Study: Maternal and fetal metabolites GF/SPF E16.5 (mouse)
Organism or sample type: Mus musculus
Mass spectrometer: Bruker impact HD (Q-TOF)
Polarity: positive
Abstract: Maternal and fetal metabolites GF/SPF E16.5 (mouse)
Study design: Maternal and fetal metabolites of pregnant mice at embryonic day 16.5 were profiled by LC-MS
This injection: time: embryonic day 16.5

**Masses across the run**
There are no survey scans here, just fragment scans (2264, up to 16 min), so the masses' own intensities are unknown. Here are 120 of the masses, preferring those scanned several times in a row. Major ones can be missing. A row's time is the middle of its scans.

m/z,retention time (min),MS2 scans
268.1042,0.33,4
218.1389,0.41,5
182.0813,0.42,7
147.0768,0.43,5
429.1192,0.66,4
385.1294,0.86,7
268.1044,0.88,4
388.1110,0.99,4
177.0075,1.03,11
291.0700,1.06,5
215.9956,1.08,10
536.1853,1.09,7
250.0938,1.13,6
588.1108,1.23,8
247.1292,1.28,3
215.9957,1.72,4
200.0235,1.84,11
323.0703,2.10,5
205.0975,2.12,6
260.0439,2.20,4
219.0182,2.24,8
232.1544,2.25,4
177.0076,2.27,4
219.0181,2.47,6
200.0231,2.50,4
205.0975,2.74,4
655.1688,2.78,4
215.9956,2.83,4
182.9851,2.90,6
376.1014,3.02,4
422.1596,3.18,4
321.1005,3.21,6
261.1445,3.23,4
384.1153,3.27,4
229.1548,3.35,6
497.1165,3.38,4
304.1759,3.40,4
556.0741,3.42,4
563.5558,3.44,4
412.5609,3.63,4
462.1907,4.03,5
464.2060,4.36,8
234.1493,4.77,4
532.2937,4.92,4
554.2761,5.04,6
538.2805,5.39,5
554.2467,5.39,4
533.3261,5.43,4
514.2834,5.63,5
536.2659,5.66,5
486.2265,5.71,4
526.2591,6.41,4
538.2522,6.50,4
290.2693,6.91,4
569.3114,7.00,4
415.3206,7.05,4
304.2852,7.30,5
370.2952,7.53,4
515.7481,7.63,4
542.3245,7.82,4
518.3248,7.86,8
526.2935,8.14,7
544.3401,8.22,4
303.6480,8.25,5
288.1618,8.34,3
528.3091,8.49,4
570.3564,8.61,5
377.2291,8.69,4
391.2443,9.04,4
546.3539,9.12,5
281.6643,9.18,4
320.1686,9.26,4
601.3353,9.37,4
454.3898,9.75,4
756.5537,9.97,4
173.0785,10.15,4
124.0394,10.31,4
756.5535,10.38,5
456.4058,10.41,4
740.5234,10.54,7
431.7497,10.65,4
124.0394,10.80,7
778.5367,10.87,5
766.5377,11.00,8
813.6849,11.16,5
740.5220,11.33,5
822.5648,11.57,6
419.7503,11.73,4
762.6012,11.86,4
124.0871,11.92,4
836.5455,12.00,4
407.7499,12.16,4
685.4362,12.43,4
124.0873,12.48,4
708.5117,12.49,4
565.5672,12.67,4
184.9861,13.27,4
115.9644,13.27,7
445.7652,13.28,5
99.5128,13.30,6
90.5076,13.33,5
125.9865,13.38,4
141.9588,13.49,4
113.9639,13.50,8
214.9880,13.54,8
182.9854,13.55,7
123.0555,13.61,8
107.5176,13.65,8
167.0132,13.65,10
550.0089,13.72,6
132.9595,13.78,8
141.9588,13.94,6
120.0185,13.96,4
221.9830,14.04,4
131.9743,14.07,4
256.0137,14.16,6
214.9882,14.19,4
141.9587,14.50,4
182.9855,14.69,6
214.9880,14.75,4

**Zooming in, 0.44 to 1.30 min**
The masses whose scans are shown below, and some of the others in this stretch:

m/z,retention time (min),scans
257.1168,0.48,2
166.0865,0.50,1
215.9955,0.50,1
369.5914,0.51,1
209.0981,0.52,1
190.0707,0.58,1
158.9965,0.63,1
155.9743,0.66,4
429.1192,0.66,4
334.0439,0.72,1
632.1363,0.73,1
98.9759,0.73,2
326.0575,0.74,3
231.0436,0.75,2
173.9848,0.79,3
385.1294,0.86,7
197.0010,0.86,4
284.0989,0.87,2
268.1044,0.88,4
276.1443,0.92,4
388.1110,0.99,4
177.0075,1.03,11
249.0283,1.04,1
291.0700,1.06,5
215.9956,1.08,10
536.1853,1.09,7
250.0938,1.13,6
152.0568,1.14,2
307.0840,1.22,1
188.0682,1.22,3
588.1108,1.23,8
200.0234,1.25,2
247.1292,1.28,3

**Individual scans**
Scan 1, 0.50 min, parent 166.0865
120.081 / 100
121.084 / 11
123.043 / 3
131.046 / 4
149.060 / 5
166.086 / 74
Phenylalanine, NC(Cc1ccccc1)C(=O)O; C9H11NO2, [M+H]+. No standard was run. Confidence 0.93.
Fragment ions: 166.086 = C9H12NO2+ (precursor); 149.060 = C9H9O2+ loss of NH3; 120.081 = C8H10N+ phenylalanine immonium
Chance of each structure for C9H11NO2 [M+H]+: Phenylalanine, NC(Cc1ccccc1)C(=O)O, p=93%; not listed, p=7%

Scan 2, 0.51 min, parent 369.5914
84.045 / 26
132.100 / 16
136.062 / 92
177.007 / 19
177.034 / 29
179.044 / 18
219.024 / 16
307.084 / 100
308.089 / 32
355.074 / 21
Fragments with one fitting formula: 84.045 C4H6NO+.

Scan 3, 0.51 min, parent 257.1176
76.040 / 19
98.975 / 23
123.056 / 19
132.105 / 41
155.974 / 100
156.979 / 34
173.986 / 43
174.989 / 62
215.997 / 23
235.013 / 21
Fragments with one fitting formula: 76.040 C2H6NO2+.

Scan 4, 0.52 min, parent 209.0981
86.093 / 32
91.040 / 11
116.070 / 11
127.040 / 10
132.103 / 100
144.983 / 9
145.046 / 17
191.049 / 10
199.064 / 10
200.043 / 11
Fragments with one fitting formula: 132.103 C6H14NO2+.

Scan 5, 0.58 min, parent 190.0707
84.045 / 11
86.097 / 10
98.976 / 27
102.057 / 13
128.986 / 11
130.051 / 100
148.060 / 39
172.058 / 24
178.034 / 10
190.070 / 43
C7H12NO5+; most likely C7H11NO5 as [M+H]+. No structure assigned. Confidence 0.93. Class: Carboxylic acids and derivatives.
Fragment ions: 190.070 = C7H12NO5+ (precursor); 148.060 = C5H10NO4+ loss of C2H2O; 130.051 = C5H8NO3+ loss of C2H4O2; 84.045 = C4H6NO+
Chance of each structure for C7H11NO5 [M+H]+: N-acetyl-dl-glutamic acid, CC(=O)NC(CCC(=O)O)C(=O)O, p=36%; not listed, p=64%

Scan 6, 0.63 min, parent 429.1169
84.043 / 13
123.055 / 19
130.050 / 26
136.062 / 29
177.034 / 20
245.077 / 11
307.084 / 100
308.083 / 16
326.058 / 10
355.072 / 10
Fragments with one fitting formula: 130.050 C5H8NO3+, 123.055 C6H7N2O+.

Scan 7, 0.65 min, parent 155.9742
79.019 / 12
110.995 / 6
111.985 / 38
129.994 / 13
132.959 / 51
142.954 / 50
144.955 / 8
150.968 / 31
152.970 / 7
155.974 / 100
Reads as inorganic or metal-containing ion. Confidence 0.80.

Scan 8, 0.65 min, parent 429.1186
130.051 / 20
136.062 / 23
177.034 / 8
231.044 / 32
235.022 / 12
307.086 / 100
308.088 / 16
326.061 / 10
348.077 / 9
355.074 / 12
Fragments with one fitting formula: 130.051 C5H8NO3+.

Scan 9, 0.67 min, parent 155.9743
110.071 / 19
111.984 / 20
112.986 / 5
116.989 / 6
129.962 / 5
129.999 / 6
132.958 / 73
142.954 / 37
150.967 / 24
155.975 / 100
Reads as inorganic or metal-containing ion. Confidence 0.80.

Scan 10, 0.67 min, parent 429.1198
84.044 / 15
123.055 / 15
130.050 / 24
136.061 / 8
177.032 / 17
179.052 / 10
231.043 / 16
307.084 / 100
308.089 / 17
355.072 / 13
Fragments with one fitting formula: 130.050 C5H8NO3+, 123.055 C6H7N2O+, 84.044 C4H6NO+. Formula candidates: C15H21N6O7S+ 0.20.

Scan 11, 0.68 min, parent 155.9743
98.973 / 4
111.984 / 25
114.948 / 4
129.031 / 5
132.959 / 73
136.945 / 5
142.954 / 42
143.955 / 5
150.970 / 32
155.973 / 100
Reads as inorganic or metal-containing ion. Confidence 0.80.

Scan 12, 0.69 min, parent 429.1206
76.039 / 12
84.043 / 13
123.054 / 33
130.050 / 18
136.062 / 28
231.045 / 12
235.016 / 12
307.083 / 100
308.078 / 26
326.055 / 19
Fragments with one fitting formula: 130.050 C5H8NO3+, 76.039 C2H6NO2+.

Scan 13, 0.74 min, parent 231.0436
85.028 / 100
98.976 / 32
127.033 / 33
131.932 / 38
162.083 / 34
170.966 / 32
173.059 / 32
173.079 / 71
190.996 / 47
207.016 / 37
Best ion formula, uncertain: C8H11N2O4S+. Some main peaks are unassigned, so the spectrum may be mixed.

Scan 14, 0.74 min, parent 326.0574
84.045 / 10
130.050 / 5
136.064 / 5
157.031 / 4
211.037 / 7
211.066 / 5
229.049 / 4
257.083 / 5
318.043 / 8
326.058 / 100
Fragments with one fitting formula: 84.045 C4H6NO+.

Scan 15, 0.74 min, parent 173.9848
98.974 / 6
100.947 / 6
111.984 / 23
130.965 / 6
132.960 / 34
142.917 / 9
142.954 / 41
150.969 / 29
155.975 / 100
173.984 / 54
Reads as inorganic or metal-containing ion. Confidence 0.80.

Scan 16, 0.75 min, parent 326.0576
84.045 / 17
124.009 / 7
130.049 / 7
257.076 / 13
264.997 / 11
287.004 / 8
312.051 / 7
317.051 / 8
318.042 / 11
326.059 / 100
Fragments with one fitting formula: 130.049 C5H8NO3+.

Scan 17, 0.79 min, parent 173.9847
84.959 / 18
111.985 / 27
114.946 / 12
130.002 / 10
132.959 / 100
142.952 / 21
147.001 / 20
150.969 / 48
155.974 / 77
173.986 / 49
Reads as inorganic or metal-containing ion. Confidence 0.80.

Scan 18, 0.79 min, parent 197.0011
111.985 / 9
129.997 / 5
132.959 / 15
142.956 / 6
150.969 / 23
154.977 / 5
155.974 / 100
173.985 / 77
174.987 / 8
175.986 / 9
Reads as inorganic or metal-containing ion. Confidence 0.80.

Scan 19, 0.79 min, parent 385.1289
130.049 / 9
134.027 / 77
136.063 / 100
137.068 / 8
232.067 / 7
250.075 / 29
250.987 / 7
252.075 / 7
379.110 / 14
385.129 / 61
Likely S-adenosylhomocysteine, Nc1ncnc2c1ncn2C1OC(CSCCC(N)C(=O)O)C(O)C1O (C14H20N6O5S, [M+H]+). Confidence 0.82.
Fragment ions: 385.129 = C14H21N6O5S+ (precursor); 136.063 = C5H6N5+ protonated adenine; 134.027 = C4H8NO2S+ (*SCCC(N)C(=O)O)
Chance of each structure for C14H20N6O5S [M+H]+: S-adenosylhomocysteine, Nc1ncnc2c1ncn2C1OC(CSCCC(N)C(=O)O)C(O)C1O, p=82%; Nc1ncnc2c1ncn2C1OC(C(O)SCCC(N)C(=O)O)CC1O, p=3%; not listed, p=15%

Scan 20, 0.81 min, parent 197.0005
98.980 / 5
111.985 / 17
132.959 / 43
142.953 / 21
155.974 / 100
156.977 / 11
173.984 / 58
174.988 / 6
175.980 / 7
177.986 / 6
Reads as inorganic or metal-containing ion. Confidence 0.80.

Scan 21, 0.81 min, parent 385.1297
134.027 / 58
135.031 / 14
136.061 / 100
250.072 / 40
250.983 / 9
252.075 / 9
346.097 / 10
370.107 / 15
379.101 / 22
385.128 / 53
Likely S-adenosylhomocysteine, Nc1ncnc2c1ncn2C1OC(CSCCC(N)C(=O)O)C(O)C1O (C14H20N6O5S, [M+H]+). Confidence 0.80. Class: 5'-deoxyribonucleosides.
Fragment ions: 385.128 = C14H21N6O5S+ (precursor); 370.107 = C13H18N6O5S+•; 250.072 = C13H8N5O+; 134.027 = C4H8NO2S+ (*SCCC(N)C(=O)O)
Chance of each structure for C14H20N6O5S [M+H]+: S-adenosylhomocysteine, Nc1ncnc2c1ncn2C1OC(CSCCC(N)C(=O)O)C(O)C1O, p=80%; Nc1ncnc2c1N=NC2C1OC(CSCCC(N)C(=O)O)C(O)C1O, p=5%; not listed, p=15%

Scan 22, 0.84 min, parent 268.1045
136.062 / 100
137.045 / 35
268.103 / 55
Likely Adenosine, Nc1ncnc2c1ncn2C1OC(CO)C(O)C1O (C10H13N5O4, [M+H]+). Confidence 0.84. Class: Purine nucleosides.
Fragment ions: 268.103 = C10H14N5O4+ (precursor); 137.045 = C5H5N4O+; 136.062 = C5H6N5+ protonated adenine
Chance of each structure for C10H13N5O4 [M+H]+: Adenosine, Nc1ncnc2c1ncn2C1OC(CO)C(O)C1O, p=84%; not listed, p=16%

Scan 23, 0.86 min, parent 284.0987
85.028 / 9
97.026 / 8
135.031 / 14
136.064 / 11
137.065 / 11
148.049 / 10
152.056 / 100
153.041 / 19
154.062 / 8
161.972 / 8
Composition C10H14N5O5+; not identified further. Confidence 0.99. Class: Purine nucleosides.
Fragment ions: 153.041 = C5H5N4O2+; 135.031 = C5H3N4O+; 85.028 = C4H5O2+
Chance of each structure for C10H13N5O5 [M+H]+: Guanosine, Nc1nc2c(ncn2C2OC(CO)C(O)C2O)c(=O)[nH]1, p=10%; Crotonoside, Nc1nc(O)nc2c1ncn2C1OC(CO)C(O)C1O, p=8%; Nc1c2ncn(C3OC(CO)C(O)C3O)c2nc[n+]1[O-], p=3%; not listed, p=79%

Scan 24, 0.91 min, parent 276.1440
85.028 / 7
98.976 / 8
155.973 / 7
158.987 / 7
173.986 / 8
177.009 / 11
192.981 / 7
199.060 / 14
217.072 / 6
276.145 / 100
Best ion formula, uncertain: C12H22NO6+.

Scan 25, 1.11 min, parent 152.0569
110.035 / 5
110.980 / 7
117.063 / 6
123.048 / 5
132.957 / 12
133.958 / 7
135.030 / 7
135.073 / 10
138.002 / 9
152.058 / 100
Best ion formula, uncertain: C5H6N5O+.

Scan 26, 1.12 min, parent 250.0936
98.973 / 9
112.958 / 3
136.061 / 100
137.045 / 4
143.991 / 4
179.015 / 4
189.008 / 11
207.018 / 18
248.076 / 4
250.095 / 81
Best ion formula, uncertain: C10H12N5O3+. Confidence 0.53.
Fragment ions: 250.095 = C10H12N5O3+ (precursor); 136.061 = C5H6N5+
Chance of each structure for C10H11N5O3 [M+H]+: 3-(6-aminopurin-9-yl)-2-oxabicyclo[3.1.0]hexane-5,6-diol, Nc1ncnc2c1ncn2C1CC2(O)C(O)C2O1, p=10%; not listed, p=90%

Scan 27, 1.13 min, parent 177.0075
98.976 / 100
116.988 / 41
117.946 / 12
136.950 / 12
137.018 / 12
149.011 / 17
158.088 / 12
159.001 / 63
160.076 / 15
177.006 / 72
Reads as inorganic or metal-containing ion. Confidence 0.80.

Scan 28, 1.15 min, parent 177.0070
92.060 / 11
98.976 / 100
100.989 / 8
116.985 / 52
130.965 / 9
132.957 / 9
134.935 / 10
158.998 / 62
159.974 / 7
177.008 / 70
Reads as inorganic or metal-containing ion. Confidence 0.80.

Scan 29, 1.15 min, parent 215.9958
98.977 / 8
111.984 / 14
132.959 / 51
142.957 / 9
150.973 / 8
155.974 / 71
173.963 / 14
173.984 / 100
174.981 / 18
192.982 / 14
Reads as inorganic or metal-containing ion. Confidence 0.80.

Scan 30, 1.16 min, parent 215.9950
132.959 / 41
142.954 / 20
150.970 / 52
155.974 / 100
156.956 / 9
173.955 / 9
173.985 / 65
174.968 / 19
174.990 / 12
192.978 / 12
Reads as inorganic or metal-containing ion. Confidence 0.80.

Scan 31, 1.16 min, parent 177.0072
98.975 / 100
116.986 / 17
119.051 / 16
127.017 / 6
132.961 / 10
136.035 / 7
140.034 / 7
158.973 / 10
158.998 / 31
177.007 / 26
Reads as inorganic or metal-containing ion. Confidence 0.80.

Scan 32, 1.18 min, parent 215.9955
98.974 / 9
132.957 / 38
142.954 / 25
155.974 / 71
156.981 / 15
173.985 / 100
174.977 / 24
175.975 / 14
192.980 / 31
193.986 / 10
Reads as inorganic or metal-containing ion. Confidence 0.80.

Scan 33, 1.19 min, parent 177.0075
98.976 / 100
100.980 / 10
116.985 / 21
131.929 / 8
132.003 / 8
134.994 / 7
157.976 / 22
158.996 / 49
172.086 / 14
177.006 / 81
Reads as inorganic or metal-containing ion. Confidence 0.80.

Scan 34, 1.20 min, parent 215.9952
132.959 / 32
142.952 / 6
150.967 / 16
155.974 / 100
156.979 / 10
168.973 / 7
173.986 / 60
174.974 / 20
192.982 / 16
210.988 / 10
Reads as inorganic or metal-containing ion. Confidence 0.80.

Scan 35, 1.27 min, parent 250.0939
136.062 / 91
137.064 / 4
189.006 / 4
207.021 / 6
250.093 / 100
Composition C10H12N5O3+; not identified further. Another ion of the same compound would help confirm this. Confidence 0.95.
Fragment ions: 250.093 = C10H12N5O3+ (precursor); 136.062 = C5H6N5+

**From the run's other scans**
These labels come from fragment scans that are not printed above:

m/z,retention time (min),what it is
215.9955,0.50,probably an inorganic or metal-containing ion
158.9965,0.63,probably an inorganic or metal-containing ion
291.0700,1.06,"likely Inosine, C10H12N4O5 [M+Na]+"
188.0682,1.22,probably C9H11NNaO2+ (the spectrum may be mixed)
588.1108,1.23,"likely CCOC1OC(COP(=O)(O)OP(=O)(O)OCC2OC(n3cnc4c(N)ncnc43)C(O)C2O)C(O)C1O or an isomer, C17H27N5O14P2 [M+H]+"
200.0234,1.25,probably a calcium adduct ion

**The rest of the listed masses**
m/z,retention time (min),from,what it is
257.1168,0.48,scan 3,unknown
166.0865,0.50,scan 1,"Phenylalanine, C9H11NO2 [M+H]+"
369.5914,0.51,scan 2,unknown
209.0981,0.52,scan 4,unknown
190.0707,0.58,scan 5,probably C7H11NO5 [M+H]+
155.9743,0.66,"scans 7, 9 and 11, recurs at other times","probably an inorganic or metal-containing ion (perhaps background, or a peak's tail)"
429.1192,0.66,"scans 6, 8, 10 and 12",unknown
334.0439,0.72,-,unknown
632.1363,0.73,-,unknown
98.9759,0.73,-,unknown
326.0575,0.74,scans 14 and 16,unknown
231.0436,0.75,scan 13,tentatively C8H11N2O4S+ (the spectrum may be mixed)
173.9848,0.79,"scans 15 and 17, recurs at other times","probably an inorganic or metal-containing ion (perhaps background, or a peak's tail)"
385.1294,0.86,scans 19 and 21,"likely S-adenosylhomocysteine, C14H20N6O5S [M+H]+"
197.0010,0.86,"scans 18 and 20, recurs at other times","probably an inorganic or metal-containing ion (perhaps background, or a peak's tail)"
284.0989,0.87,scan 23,C10H14N5O5+
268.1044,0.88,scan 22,"likely Adenosine, C10H13N5O4 [M+H]+"
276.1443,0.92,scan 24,tentatively C12H22NO6+
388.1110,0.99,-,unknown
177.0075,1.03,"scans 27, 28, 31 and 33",probably an inorganic or metal-containing ion
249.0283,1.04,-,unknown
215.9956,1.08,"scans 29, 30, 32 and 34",probably an inorganic or metal-containing ion
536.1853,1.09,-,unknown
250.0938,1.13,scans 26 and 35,tentatively C10H12N5O3+
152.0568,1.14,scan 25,tentatively C5H6N5O+
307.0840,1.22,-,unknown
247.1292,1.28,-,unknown